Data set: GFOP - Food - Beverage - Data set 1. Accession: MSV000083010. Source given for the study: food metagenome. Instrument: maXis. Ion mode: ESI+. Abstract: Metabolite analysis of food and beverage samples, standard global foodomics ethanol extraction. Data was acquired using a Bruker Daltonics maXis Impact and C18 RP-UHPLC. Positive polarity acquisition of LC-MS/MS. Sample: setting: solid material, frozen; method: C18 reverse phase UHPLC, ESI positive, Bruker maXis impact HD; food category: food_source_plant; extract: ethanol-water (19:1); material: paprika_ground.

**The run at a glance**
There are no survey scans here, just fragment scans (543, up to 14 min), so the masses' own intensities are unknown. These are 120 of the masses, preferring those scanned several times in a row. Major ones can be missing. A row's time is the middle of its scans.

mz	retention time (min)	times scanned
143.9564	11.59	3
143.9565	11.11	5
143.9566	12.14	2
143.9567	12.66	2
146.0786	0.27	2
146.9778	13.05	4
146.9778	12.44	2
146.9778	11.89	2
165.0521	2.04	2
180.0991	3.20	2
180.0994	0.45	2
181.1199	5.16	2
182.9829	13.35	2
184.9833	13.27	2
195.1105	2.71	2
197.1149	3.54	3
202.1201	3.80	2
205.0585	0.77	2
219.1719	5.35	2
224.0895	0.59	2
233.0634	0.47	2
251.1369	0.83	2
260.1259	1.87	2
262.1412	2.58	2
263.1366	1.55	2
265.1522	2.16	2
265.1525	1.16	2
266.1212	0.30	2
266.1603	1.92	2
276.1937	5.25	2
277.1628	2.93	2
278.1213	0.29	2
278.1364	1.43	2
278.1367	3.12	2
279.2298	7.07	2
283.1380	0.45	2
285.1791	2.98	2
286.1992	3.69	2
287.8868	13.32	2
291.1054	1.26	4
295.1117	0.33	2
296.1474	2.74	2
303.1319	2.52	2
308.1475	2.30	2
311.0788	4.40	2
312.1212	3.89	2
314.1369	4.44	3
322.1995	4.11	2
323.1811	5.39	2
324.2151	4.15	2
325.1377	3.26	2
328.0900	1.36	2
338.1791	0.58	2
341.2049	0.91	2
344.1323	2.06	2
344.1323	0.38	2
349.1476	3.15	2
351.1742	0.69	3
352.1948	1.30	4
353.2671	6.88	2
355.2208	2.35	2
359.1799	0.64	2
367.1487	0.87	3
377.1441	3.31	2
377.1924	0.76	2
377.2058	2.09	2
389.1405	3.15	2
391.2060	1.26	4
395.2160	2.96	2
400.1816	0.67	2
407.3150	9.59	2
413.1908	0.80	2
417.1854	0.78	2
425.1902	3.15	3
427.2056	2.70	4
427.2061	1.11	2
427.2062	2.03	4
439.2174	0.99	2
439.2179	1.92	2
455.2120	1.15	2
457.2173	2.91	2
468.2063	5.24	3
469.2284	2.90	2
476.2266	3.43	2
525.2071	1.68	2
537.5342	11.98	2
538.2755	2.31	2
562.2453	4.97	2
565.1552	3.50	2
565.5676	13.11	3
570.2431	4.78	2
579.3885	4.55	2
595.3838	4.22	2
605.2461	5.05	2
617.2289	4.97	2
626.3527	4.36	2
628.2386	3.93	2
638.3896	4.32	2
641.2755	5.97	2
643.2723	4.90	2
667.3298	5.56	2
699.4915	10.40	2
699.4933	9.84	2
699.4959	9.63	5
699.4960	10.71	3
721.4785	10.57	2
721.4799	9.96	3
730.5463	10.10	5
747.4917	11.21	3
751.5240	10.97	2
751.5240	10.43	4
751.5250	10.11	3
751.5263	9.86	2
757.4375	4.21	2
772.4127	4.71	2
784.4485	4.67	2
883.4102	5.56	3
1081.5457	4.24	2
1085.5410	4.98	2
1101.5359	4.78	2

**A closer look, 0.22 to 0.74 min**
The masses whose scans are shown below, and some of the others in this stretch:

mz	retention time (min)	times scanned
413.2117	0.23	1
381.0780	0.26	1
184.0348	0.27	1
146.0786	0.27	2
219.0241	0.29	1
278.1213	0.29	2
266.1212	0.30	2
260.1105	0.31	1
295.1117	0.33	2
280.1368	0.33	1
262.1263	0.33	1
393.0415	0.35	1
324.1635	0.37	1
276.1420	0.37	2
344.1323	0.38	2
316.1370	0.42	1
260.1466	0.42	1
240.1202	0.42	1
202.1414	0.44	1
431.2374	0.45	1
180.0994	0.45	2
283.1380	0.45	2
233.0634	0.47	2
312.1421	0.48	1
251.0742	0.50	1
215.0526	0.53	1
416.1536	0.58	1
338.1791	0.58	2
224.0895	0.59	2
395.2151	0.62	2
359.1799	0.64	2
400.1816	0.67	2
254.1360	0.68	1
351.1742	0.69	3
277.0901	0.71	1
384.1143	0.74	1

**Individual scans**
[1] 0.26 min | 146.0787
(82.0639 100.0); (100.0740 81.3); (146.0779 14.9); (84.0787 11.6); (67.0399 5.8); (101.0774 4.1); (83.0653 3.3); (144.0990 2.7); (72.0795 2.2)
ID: Losses from the precursor: CH2O2 to 100.0740. By mass alone: 84.0787 C5H10N+.

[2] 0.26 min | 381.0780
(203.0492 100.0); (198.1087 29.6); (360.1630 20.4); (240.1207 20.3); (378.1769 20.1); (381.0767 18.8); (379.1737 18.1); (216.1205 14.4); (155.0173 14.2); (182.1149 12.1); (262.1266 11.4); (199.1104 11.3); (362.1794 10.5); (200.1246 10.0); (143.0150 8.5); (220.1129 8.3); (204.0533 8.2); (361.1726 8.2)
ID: Composition C15H18NaO10+; not identified further. This scan alone may not settle the call. Much of the strong signal is not assigned to this ion.

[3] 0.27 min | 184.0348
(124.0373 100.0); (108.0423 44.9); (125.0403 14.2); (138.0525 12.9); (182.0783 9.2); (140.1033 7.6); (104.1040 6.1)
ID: Formula candidates: C6H6N3O4+ 0.70. If right, neutral C6H5N3O4, [M+H]+.

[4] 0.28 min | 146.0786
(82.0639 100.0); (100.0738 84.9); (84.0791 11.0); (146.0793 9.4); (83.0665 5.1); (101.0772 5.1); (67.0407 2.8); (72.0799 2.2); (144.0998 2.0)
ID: Losses from the precursor: CH2O2 to 100.0738. By mass alone: 84.0791 C5H10N+.

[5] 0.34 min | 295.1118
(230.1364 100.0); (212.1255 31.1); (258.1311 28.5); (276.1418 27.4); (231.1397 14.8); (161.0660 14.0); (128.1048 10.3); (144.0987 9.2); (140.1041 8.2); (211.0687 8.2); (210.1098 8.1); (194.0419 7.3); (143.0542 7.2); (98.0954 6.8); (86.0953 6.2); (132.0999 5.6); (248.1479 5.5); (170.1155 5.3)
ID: Composition C10H19N2O8+; not identified further. This scan alone may not settle the call. Much of the strong signal is not assigned to this ion.

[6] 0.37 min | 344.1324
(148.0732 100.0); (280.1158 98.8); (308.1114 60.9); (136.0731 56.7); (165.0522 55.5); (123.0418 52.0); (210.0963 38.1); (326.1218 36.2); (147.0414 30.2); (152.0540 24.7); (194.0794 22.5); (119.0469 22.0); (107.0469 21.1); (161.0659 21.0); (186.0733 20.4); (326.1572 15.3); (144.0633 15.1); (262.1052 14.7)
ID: [M+H]+ of C15H21NO8; probably N-Fructosyl tyrosine, O=C(O)C(Cc1ccc(O)cc1)NCC1(O)OC(CO)C(O)C1O or a near isomer.
Possible structures for C15H21NO8 [M+H]+ (probability): N-(1-deoxy-fructopyranos-1-yl)-tyrosine betaine, O=C(O)C(Cc1ccc(O)cc1)NCC1(O)OCC(O)C(O)C1O, p=16%; N-Fructosyl tyrosine, O=C(O)C(Cc1ccc(O)cc1)NCC1(O)OC(CO)C(O)C1O, p=16%; O=C(O)C(Cc1ccc(O)cc1)NCC(=O)C(O)C(O)C(O)CO, p=4%; none of these, p=64%
Peak formulas, by exact mass: 107.0469 C7H7O+; 119.0469 C8H7O+; 123.0418 C7H7O2+; 136.0731 C8H10NO+; 144.0633 C6H10NO3+; 147.0414 C9H7O2+; 148.0732 C9H10NO+; 152.0540 C4H10NO5+; 165.0522 C9H9O3+; 186.0733 C8H12NO4+; 194.0794 C10H12NO3+; 210.0963 C7H16NO6+; 262.1052 C14H16NO4+; 280.1158 C14H18NO5+ (loss of CH2O2 + H2O); 308.1114 C15H18NO6+ (loss of 2 H2O); 326.1218 C15H20NO7+ (loss of H2O)

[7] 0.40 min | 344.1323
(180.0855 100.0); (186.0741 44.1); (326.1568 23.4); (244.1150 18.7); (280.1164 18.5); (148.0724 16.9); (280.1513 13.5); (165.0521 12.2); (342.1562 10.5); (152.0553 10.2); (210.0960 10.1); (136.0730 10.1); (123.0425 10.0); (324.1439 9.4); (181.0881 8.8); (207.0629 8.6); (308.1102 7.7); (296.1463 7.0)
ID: [M+H]+ of C15H21NO8; probably N-Fructosyl tyrosine, O=C(O)C(Cc1ccc(O)cc1)NCC1(O)OC(CO)C(O)C1O or a near isomer. Class: Carboxylic acids and derivatives. This scan alone may not settle the call.
Possible structures for C15H21NO8 [M+H]+ (probability): N-(1-deoxy-fructopyranos-1-yl)-tyrosine betaine, O=C(O)C(Cc1ccc(O)cc1)NCC1(O)OCC(O)C(O)C1O, p=15%; N-Fructosyl tyrosine, O=C(O)C(Cc1ccc(O)cc1)NCC1(O)OC(CO)C(O)C1O, p=15%; O=C(O)C(Cc1ccc(O)cc1)NCC(=O)C(O)C(O)C(O)CO, p=3%; none of these, p=67%
Peak formulas, by exact mass: 123.0425 C7H7O2+; 136.0730 C8H10NO+; 148.0724 C9H10NO+; 152.0553 C4H10NO5+; 165.0521 C9H9O3+; 180.0855 C6H14NO5+; 186.0741 C8H12NO4+; 207.0629 C11H11O4+; 210.0960 C7H16NO6+; 244.1150 C11H18NO5+; 280.1164 C14H18NO5+ (loss of CH2O2 + H2O); 308.1102 C15H18NO6+ (loss of 2 H2O)

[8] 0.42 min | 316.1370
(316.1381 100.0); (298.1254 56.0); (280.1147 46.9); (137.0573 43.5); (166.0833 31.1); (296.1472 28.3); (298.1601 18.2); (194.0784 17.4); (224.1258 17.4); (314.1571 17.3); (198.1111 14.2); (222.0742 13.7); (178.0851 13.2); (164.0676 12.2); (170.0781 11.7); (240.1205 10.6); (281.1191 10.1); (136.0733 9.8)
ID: Formula candidates: C14H22NO7+ 0.83; C12H23NNaO7+ 0.14. If right, neutral C14H21NO7, [M+H]+. Assuming C14H22NO7+: peaks explained: 298.1254 C14H20NO6+, 280.1147 C14H18NO5+, 240.1205 C12H18NO4+, 224.1258 C12H18NO3+, 222.0742 C11H12NO4+, 198.1111 C10H16NO3+, 194.0784 C10H12NO3+, 178.0851 C10H12NO2+, 170.0781 C8H12NO3+, 166.0833 C9H12NO2+, 164.0676 C9H10NO2+, 137.0573 C8H9O2+, 136.0733 C8H10NO+. Losses from the precursor: H2O to 298.1254, 2 H2O to 280.1147, C6H10O4 to 170.0781, C6H12O6 to 136.0733.

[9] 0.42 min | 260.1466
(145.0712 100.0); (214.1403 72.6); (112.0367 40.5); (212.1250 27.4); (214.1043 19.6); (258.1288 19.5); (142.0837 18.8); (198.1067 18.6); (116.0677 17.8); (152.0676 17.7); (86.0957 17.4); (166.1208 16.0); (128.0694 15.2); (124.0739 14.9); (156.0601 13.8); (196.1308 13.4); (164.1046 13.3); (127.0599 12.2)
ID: Tentative composition C12H22NO5+. This spectrum alone may not be enough to confirm it.
Peak formulas, by exact mass: 86.0957 C5H12N+; 112.0367 C5H6NO2+; 116.0677 C5H10NO2+; 124.0739 C7H10NO+; 128.0694 C6H10NO2+; 142.0837 C7H12NO2+; 164.1046 C10H14NO+; 166.1208 C10H16NO+ (loss of C2H6O4); 196.1308 C11H18NO2+ (loss of CH2O2 + H2O); 212.1250 C11H18NO3+ (loss of CH4O2); 214.1043 C10H16NO4+ (loss of C2H6O); 214.1403 C11H20NO3+ (loss of CH2O2)

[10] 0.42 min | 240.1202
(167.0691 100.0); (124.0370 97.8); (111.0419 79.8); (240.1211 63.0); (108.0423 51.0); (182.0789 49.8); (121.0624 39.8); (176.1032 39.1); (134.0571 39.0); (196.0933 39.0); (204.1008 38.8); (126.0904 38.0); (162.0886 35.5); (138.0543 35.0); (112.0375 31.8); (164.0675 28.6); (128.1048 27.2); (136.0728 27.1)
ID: Tentative composition C12H18NO4+.
Peak formulas, by exact mass: 108.0423 C6H6NO+; 111.0419 C6H7O2+; 112.0375 C5H6NO2+; 121.0624 C8H9O+; 124.0370 C6H6NO2+; 126.0904 C7H12NO+; 128.1048 C7H14NO+; 134.0571 C8H8NO+; 136.0728 C8H10NO+; 138.0543 C7H8NO2+; 162.0886 C10H12NO+ (loss of C2H6O3); 164.0675 C9H10NO2+ (loss of C3H8O2); 167.0691 C9H11O3+ (loss of C3H7NO); 182.0789 C9H12NO3+ (loss of C3H6O); 196.0933 C10H14NO3+ (loss of C2H4O); 204.1008 C12H14NO2+ (loss of 2 H2O); 240.1211 precursor

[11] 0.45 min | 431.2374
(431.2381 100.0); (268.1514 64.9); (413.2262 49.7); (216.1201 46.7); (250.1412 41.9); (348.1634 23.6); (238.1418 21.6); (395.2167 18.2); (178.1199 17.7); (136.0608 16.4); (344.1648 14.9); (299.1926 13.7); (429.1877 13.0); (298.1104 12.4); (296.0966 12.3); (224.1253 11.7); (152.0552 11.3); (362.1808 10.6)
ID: Possibly a dimer of the ion at 216.1201. Formula candidates: C20H35N2O8+ 0.54. If right, neutral C20H34N2O8, [M+H]+. Assuming C20H35N2O8+: fragments: 413.2262 C20H33N2O7+, 395.2167 C20H31N2O6+, 348.1634 C15H26NO8+, 344.1648 C16H26NO7+, 299.1926 C15H27N2O4+, 268.1514 C14H22NO4+, 250.1412 C14H20NO3+, 238.1418 C13H20NO3+, 224.1253 C12H18NO3+, 216.1201 C10H18NO4+, 178.1199 C11H16NO+, 152.0552 C4H10NO5+. Losses from the precursor: H2O to 413.2262, 2 H2O to 395.2167, C5H8O4 to 299.1926.

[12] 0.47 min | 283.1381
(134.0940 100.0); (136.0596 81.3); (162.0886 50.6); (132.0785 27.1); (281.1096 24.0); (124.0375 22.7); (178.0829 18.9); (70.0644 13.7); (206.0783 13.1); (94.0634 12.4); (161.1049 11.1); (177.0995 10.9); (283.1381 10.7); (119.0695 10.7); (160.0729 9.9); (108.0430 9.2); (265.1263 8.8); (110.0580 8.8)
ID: Likely formula C12H18N4O4 ([M+H]+, ion C12H19N4O4+). Class: Carboxylic acids and derivatives. This scan alone may not settle the call.
Peak formulas, by exact mass: 70.0644 C4H8N+; 94.0634 C6H8N+; 108.0430 C6H6NO+; 110.0580 C6H8NO+; 119.0695 C5H11O3+; 124.0375 C6H6NO2+; 132.0785 C9H10N+; 134.0940 C9H12N+; 136.0596 C4H10NO4+; 160.0729 C10H10NO+; 161.1049 C10H13N2+; 162.0886 C10H12NO+; 177.0995 C10H13N2O+; 206.0783 C11H12NO3+ (loss of CH7N3O); 265.1263 C12H17N4O3+ (loss of H2O); 283.1381 precursor

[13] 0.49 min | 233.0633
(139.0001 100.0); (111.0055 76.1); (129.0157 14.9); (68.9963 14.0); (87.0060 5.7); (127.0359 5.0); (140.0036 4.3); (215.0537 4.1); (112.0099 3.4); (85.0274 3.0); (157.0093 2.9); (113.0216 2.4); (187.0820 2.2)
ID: Tentative composition C9H13O7+.
Possible structures for C9H12O7 [M+H]+ (probability): 2-hydroxy-2-(2-oxo-2-prop-2-enoxyethyl)butanedioic acid, C=CCOC(=O)CC(O)(CC(=O)O)C(=O)O, p=10%; 8-hydroxy-6,10-dioxo-1,5-dioxecane-8-carboxylic acid, O=C1CC(O)(C(=O)O)CC(=O)OCCCO1, p=5%; none of these, p=85%
Peak formulas, by exact mass: 68.9963 C3HO2+; 87.0060 C3H3O3+; 111.0055 C5H3O3+; 127.0359 C6H7O3+; 129.0157 C5H5O4+; 215.0537 C9H11O6+ (loss of H2O)

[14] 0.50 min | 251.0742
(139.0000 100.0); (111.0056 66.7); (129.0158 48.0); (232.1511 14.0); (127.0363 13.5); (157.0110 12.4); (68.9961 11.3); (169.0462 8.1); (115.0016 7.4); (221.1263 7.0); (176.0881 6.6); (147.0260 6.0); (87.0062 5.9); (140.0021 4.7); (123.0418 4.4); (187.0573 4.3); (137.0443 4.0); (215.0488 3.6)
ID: Likely formula C9H14O8 ([M+H]+, ion C9H15O8+).
Possible structures for C9H14O8 [M+H]+ (probability): CCC(O)OC(=O)CC(O)(CC(=O)O)C(=O)O, p=5%; COCCOC(=O)CC(O)(CC(=O)O)C(=O)O, p=4%; CC(C)(O)OC(=O)CC(O)(CC(=O)O)C(=O)O, p=3%; none of these, p=88%
Peak formulas, by exact mass: 68.9961 C3HO2+; 87.0062 C3H3O3+; 111.0056 C5H3O3+; 115.0016 C4H3O4+; 123.0418 C7H7O2+; 127.0363 C6H7O3+; 129.0158 C5H5O4+; 147.0260 C5H7O5+; 157.0110 C6H5O5+; 169.0462 C8H9O4+; 187.0573 C8H11O5+ (loss of CH2O2 + H2O)

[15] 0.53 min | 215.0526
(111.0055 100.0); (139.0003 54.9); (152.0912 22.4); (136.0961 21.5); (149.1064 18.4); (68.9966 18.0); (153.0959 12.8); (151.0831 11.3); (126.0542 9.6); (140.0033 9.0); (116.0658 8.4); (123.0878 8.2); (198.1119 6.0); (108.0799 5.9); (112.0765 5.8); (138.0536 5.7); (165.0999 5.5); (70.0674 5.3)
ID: Appears at about the same time as scan 14, and together they fit one molecule, C9H14O8, as [M+H]+ there and [M+H-2H2O]+ here. Going by this scan only: Formula candidates: C9H11O6+ 0.23. Losses from the precursor: C6H10O4 to 68.9966.

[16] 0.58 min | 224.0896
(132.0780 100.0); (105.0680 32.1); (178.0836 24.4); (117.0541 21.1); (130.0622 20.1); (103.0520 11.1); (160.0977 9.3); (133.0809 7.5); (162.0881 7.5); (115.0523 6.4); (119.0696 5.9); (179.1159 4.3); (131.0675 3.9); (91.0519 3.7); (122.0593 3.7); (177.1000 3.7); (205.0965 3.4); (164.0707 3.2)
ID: [M+H]+ of C11H13NO4; best candidate, uncertain: 2-(carboxymethylamino)-3-phenylpropanoic acid, O=C(O)CNC(Cc1ccccc1)C(=O)O.
Possible structures for C11H13NO4 [M+H]+ (probability): 2-(carboxymethylamino)-3-phenylpropanoic acid, O=C(O)CNC(Cc1ccccc1)C(=O)O, p=59%; none of these, p=41%
Peak formulas, by exact mass: 103.0520 C8H7+; 105.0680 C8H9+; 115.0523 C9H7+; 117.0541 C5H9O3+; 119.0696 C5H11O3+; 130.0622 C9H8N+ (loss of C2H6O4); 132.0780 C9H10N+ (loss of C2H4O4); 162.0881 C10H12NO+ (loss of CH2O3); 178.0836 C10H12NO2+ (loss of CH2O2)

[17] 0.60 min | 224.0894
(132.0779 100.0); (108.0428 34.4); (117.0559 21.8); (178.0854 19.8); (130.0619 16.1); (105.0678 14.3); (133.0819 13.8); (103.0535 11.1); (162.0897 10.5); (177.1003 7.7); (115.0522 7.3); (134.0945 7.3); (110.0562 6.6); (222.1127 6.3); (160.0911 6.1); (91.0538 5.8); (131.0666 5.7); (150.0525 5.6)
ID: [M+H]+ of C11H13NO4; best candidate, uncertain: 2-(carboxymethylamino)-3-phenylpropanoic acid, O=C(O)CNC(Cc1ccccc1)C(=O)O.
Possible structures for C11H13NO4 [M+H]+ (probability): 2-(carboxymethylamino)-3-phenylpropanoic acid, O=C(O)CNC(Cc1ccccc1)C(=O)O, p=58%; none of these, p=42%
Peak formulas, by exact mass: 91.0538 C7H7+; 103.0535 C8H7+; 105.0678 C8H9+; 108.0428 C6H6NO+; 115.0522 C9H7+; 132.0779 C9H10N+ (loss of C2H4O4); 134.0945 C9H12N+ (loss of C2H2O4); 150.0525 C8H8NO2+ (loss of C3H6O2); 162.0897 C10H12NO+ (loss of CH2O3); 178.0854 C10H12NO2+ (loss of CH2O2)

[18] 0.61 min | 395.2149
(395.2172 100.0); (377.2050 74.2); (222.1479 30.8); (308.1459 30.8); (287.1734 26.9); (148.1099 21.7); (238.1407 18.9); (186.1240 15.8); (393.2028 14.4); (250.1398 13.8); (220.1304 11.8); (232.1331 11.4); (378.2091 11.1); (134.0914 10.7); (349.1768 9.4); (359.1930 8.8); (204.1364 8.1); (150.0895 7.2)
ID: Formula candidates: C20H31N2O6+ 0.82. If right, neutral C20H30N2O6, [M+H]+. Assuming C20H31N2O6+: fragment formulas: 377.2050 C20H29N2O5+, 359.1930 C20H27N2O4+, 308.1459 C16H22NO5+, 287.1734 C17H23N2O2+, 250.1398 C14H20NO3+, 238.1407 C13H20NO3+, 232.1331 C14H18NO2+, 222.1479 C13H20NO2+, 220.1304 C13H18NO2+, 204.1364 C13H18NO+, 186.1240 C13H16N+, 150.0895 C9H12NO+, 148.1099 C10H14N+. Losses from the precursor: H2O to 377.2050, 2 H2O to 359.1930.

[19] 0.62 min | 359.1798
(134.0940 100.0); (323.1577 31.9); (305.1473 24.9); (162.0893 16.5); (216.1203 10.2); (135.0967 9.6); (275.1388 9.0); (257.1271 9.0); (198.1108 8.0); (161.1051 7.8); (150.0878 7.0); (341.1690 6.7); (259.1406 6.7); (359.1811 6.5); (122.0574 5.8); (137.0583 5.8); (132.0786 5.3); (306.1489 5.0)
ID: Likely formula C16H26N2O7 ([M+H]+, ion C16H27N2O7+).
Possible structures for C16H26N2O7 [M+H]+ (probability): O=Cc1ccc(CO)n1CCCCNCC(=O)C(O)C(O)C(O)CO (in silico), p=15%; none of these, p=85%
Peak formulas, by exact mass: 122.0574 C7H8NO+; 132.0786 C9H10N+; 134.0940 C9H12N+; 137.0583 C8H9O2+; 161.1051 C10H13N2+; 162.0893 C10H12NO+; 198.1108 C10H16NO3+; 216.1203 C10H18NO4+; 257.1271 C15H17N2O2+; 259.1406 C15H19N2O2+; 275.1388 C15H19N2O3+; 305.1473 C16H21N2O4+ (loss of 3 H2O); 323.1577 C16H23N2O5+ (loss of 2 H2O); 341.1690 C16H25N2O6+ (loss of H2O); 359.1811 precursor

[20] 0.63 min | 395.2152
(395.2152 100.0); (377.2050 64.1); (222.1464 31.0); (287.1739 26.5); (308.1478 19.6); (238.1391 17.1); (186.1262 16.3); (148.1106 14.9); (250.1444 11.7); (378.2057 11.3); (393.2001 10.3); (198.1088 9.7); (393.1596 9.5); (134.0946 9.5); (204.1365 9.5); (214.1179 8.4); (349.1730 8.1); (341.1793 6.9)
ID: Formula candidates: C20H31N2O6+ 0.66. If right, neutral C20H30N2O6, [M+H]+. Assuming C20H31N2O6+: fragments: 377.2050 C20H29N2O5+, 349.1730 C18H25N2O5+, 308.1478 C16H22NO5+, 287.1739 C17H23N2O2+, 222.1464 C13H20NO2+, 204.1365 C13H18NO+, 198.1088 C10H16NO3+, 186.1262 C13H16N+, 148.1106 C10H14N+, 134.0946 C9H12N+. Losses from the precursor: H2O to 377.2050, C2H6O to 349.1730, 3 H2O to 341.1793.

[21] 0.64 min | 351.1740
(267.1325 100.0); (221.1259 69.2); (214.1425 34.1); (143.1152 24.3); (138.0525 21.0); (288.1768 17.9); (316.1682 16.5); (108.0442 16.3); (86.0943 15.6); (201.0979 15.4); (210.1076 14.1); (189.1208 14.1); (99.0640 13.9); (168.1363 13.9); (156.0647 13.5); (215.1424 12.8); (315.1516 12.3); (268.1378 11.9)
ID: Likely formula C14H26N2O8 ([M+H]+, ion C14H27N2O8+). This scan alone may not settle the call.
Peak formulas, by exact mass: 86.0943 C5H12N+; 108.0442 C6H6NO+; 138.0525 C7H8NO2+; 143.1152 C7H15N2O+; 156.0647 C7H10NO3+; 168.1363 C10H18NO+; 189.1208 C8H17N2O3+; 214.1425 C11H20NO3+; 221.1259 C12H17N2O2+; 267.1325 C13H19N2O4+; 315.1516 C14H23N2O6+ (loss of 2 H2O)

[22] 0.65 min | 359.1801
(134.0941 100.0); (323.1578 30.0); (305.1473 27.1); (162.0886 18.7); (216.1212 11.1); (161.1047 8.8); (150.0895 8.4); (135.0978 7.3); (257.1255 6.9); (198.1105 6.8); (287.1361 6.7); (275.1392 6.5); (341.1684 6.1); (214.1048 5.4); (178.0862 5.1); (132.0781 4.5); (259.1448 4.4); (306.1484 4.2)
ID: Likely formula C16H26N2O7 ([M+H]+, ion C16H27N2O7+).
Possible structures for C16H26N2O7 [M+H]+ (probability): O=Cc1ccc(CO)n1CCCCNCC(=O)C(O)C(O)C(O)CO (in silico), p=15%; none of these, p=85%
Peak formulas, by exact mass: 132.0781 C9H10N+; 134.0941 C9H12N+; 150.0895 C9H12NO+; 161.1047 C10H13N2+; 162.0886 C10H12NO+; 178.0862 C10H12NO2+; 198.1105 C10H16NO3+; 214.1048 C10H16NO4+; 216.1212 C10H18NO4+; 257.1255 C15H17N2O2+; 275.1392 C15H19N2O3+; 287.1361 C16H19N2O3+; 305.1473 C16H21N2O4+ (loss of 3 H2O); 323.1578 C16H23N2O5+ (loss of 2 H2O); 341.1684 C16H25N2O6+ (loss of H2O)

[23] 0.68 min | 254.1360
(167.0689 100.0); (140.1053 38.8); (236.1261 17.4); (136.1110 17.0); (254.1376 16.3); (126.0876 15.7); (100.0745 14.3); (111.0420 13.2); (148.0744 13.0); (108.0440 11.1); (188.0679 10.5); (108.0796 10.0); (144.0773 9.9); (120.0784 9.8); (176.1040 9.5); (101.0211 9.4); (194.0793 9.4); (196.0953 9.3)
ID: Tentative composition C13H20NO4+.
Peak formulas, by exact mass: 100.0745 C5H10NO+; 101.0211 C4H5O3+; 108.0440 C6H6NO+; 108.0796 C7H10N+; 111.0420 C6H7O2+; 120.0784 C8H10N+; 136.1110 C9H14N+; 140.1053 C8H14NO+; 148.0744 C9H10NO+; 167.0689 C9H11O3+ (loss of C4H9NO); 176.1040 C11H14NO+ (loss of C2H6O3); 188.0679 C11H10NO2+; 194.0793 C10H12NO3+ (loss of C3H8O); 196.0953 C10H14NO3+ (loss of C3H6O); 236.1261 C13H18NO3+ (loss of H2O); 254.1376 precursor

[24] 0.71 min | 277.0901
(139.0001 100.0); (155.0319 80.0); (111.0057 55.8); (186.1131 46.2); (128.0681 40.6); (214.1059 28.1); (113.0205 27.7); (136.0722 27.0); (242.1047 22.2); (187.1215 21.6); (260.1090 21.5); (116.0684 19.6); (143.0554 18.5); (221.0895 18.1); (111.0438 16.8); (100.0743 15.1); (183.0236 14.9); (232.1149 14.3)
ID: Tentative composition C11H17O8+.
Possible structures for C11H16O8 [M+H]+ (probability): tetramethyl propane-1,1,3,3-tetracarboxylate, COC(=O)C(CC(C(=O)OC)C(=O)OC)C(=O)OC, p=15%; tetramethyl propane-1,1,2,3-tetracarboxylate, COC(=O)CC(C(=O)OC)C(C(=O)OC)C(=O)OC, p=4%; CC=COCCOC(=O)CC(O)(CC(=O)O)C(=O)O, p=3%; none of these, p=78%
Peak formulas, by exact mass: 111.0057 C5H3O3+; 111.0438 C6H7O2+; 113.0205 C5H5O3+; 155.0319 C7H7O4+

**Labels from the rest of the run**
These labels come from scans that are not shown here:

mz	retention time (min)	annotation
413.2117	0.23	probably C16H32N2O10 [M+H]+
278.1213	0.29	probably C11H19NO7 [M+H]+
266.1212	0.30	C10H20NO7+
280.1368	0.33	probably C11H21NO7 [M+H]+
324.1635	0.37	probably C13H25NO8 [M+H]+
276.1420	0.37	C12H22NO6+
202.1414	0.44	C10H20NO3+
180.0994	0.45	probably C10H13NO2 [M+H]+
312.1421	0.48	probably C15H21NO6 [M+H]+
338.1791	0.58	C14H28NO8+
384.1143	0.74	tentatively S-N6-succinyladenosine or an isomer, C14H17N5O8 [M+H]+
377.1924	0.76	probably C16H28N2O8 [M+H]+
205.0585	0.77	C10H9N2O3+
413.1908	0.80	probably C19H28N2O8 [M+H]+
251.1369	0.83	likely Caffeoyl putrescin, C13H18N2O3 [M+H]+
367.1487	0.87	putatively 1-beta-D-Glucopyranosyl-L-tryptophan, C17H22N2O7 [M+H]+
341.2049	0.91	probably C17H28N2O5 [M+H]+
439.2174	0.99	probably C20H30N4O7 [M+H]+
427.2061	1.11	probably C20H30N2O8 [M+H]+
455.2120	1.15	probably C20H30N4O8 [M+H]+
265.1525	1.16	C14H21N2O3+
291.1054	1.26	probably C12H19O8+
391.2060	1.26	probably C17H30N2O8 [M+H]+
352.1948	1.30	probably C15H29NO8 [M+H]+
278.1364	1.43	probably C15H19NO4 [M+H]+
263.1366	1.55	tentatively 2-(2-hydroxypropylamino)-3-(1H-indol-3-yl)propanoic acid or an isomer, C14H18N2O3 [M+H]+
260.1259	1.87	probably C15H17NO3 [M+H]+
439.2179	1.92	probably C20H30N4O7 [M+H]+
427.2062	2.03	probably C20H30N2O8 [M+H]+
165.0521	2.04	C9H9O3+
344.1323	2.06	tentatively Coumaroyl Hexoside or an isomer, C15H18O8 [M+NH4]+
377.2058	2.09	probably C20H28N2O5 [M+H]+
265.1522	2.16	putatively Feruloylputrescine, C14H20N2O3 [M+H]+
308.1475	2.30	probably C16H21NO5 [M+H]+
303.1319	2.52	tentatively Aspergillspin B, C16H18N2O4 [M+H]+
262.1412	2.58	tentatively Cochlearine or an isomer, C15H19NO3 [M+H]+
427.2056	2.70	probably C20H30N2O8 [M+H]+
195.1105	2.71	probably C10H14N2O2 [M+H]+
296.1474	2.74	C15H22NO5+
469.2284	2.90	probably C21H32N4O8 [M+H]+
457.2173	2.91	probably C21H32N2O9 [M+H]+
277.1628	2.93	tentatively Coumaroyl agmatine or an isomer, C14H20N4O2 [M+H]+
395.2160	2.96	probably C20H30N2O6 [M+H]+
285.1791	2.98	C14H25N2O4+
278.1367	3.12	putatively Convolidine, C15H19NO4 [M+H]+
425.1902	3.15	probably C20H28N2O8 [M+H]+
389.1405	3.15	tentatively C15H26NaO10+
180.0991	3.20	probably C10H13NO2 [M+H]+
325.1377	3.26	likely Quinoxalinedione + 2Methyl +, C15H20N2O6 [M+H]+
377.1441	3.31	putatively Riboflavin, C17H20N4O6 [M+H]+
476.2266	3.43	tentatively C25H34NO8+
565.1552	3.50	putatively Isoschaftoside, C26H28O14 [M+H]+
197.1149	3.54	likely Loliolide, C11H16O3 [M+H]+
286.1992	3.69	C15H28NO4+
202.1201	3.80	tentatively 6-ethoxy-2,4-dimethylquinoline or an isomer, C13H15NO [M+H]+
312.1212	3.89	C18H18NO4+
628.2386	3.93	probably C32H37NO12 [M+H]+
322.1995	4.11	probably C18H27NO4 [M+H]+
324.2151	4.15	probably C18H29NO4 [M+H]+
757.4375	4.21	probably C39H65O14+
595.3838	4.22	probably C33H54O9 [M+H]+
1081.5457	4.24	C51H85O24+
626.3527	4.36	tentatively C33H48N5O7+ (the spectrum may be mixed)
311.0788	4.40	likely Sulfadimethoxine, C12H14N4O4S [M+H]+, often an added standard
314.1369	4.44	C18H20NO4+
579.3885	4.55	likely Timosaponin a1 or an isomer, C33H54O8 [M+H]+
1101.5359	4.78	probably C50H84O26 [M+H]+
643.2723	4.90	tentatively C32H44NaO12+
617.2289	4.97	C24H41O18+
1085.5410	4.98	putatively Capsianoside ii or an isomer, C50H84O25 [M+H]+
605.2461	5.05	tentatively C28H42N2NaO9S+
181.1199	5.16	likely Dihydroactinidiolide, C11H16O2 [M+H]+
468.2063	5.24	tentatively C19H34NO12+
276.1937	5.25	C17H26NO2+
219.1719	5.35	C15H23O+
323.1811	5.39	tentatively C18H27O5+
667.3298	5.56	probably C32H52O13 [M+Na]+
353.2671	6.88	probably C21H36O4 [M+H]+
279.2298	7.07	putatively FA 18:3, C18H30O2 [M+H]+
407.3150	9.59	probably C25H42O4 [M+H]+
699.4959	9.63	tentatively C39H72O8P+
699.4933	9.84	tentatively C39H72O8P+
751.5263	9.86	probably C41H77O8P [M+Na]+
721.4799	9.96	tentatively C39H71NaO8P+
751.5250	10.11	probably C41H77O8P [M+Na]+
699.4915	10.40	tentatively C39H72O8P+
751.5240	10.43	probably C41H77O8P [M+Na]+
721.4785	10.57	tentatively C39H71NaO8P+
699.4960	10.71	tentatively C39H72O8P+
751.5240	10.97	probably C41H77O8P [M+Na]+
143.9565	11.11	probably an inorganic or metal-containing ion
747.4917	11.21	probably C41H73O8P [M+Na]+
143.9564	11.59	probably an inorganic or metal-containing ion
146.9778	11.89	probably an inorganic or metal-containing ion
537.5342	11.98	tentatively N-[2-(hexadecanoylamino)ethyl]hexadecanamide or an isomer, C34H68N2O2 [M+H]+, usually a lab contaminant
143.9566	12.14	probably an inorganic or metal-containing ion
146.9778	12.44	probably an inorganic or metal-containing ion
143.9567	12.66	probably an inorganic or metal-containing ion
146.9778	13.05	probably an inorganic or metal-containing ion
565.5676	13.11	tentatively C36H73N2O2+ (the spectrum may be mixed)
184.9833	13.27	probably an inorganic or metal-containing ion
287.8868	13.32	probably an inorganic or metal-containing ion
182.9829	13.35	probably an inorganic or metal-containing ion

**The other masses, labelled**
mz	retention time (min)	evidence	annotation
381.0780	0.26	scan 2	probably C15H18NaO10+ (the spectrum may be mixed)
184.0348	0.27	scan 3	unlabelled
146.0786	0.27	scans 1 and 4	unlabelled
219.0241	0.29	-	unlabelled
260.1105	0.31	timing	probably [M+H-H2O]+ of the molecule that gives 278.1213 (C11H19NO7)
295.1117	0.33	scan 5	probably C10H19N2O8+ (the spectrum may be mixed)
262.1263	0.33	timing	probably [M+H-H2O]+ of the molecule that gives 280.1368 (C11H21NO7)
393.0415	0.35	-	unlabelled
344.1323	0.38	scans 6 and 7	likely N-Fructosyl tyrosine or an isomer, C15H21NO8 [M+H]+
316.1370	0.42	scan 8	unlabelled
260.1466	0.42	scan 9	tentatively C12H22NO5+
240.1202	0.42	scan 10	tentatively C12H18NO4+
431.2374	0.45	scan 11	unlabelled
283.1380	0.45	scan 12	probably C12H18N4O4 [M+H]+
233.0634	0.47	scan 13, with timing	probably [M+H-H2O]+ of the molecule that gives 251.0742 (C9H14O8)
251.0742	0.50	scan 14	probably C9H14O8 [M+H]+
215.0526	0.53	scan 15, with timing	probably [M+H-2H2O]+ of the molecule that gives 251.0742 (C9H14O8)
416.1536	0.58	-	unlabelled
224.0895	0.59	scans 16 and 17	tentatively 2-(carboxymethylamino)-3-phenylpropanoic acid, C11H13NO4 [M+H]+
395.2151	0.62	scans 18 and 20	unlabelled
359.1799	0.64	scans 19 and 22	probably C16H26N2O7 [M+H]+
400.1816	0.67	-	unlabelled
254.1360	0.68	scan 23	tentatively C13H20NO4+
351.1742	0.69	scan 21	probably C14H26N2O8 [M+H]+
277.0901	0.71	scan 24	tentatively C11H17O8+
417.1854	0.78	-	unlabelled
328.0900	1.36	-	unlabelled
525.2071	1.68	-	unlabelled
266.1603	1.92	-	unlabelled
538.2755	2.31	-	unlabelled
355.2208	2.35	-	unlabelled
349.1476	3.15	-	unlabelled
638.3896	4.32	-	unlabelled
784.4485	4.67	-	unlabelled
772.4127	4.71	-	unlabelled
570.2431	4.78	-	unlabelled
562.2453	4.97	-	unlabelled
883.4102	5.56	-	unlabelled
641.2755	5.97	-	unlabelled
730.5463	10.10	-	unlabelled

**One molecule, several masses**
- At 0.29 min, 2 masses probably come from one molecule, C11H19NO7: 278.1213 [M+H]+ and 260.1105 [M+H-H2O]+.
- At 0.33 min, 2 masses probably come from one molecule, C11H21NO7: 280.1368 [M+H]+ and 262.1263 [M+H-H2O]+.
- At 0.50 min, 3 masses probably come from one molecule, C9H14O8: 251.0742 [M+H]+, 233.0634 [M+H-H2O]+ and 215.0526 [M+H-2H2O]+.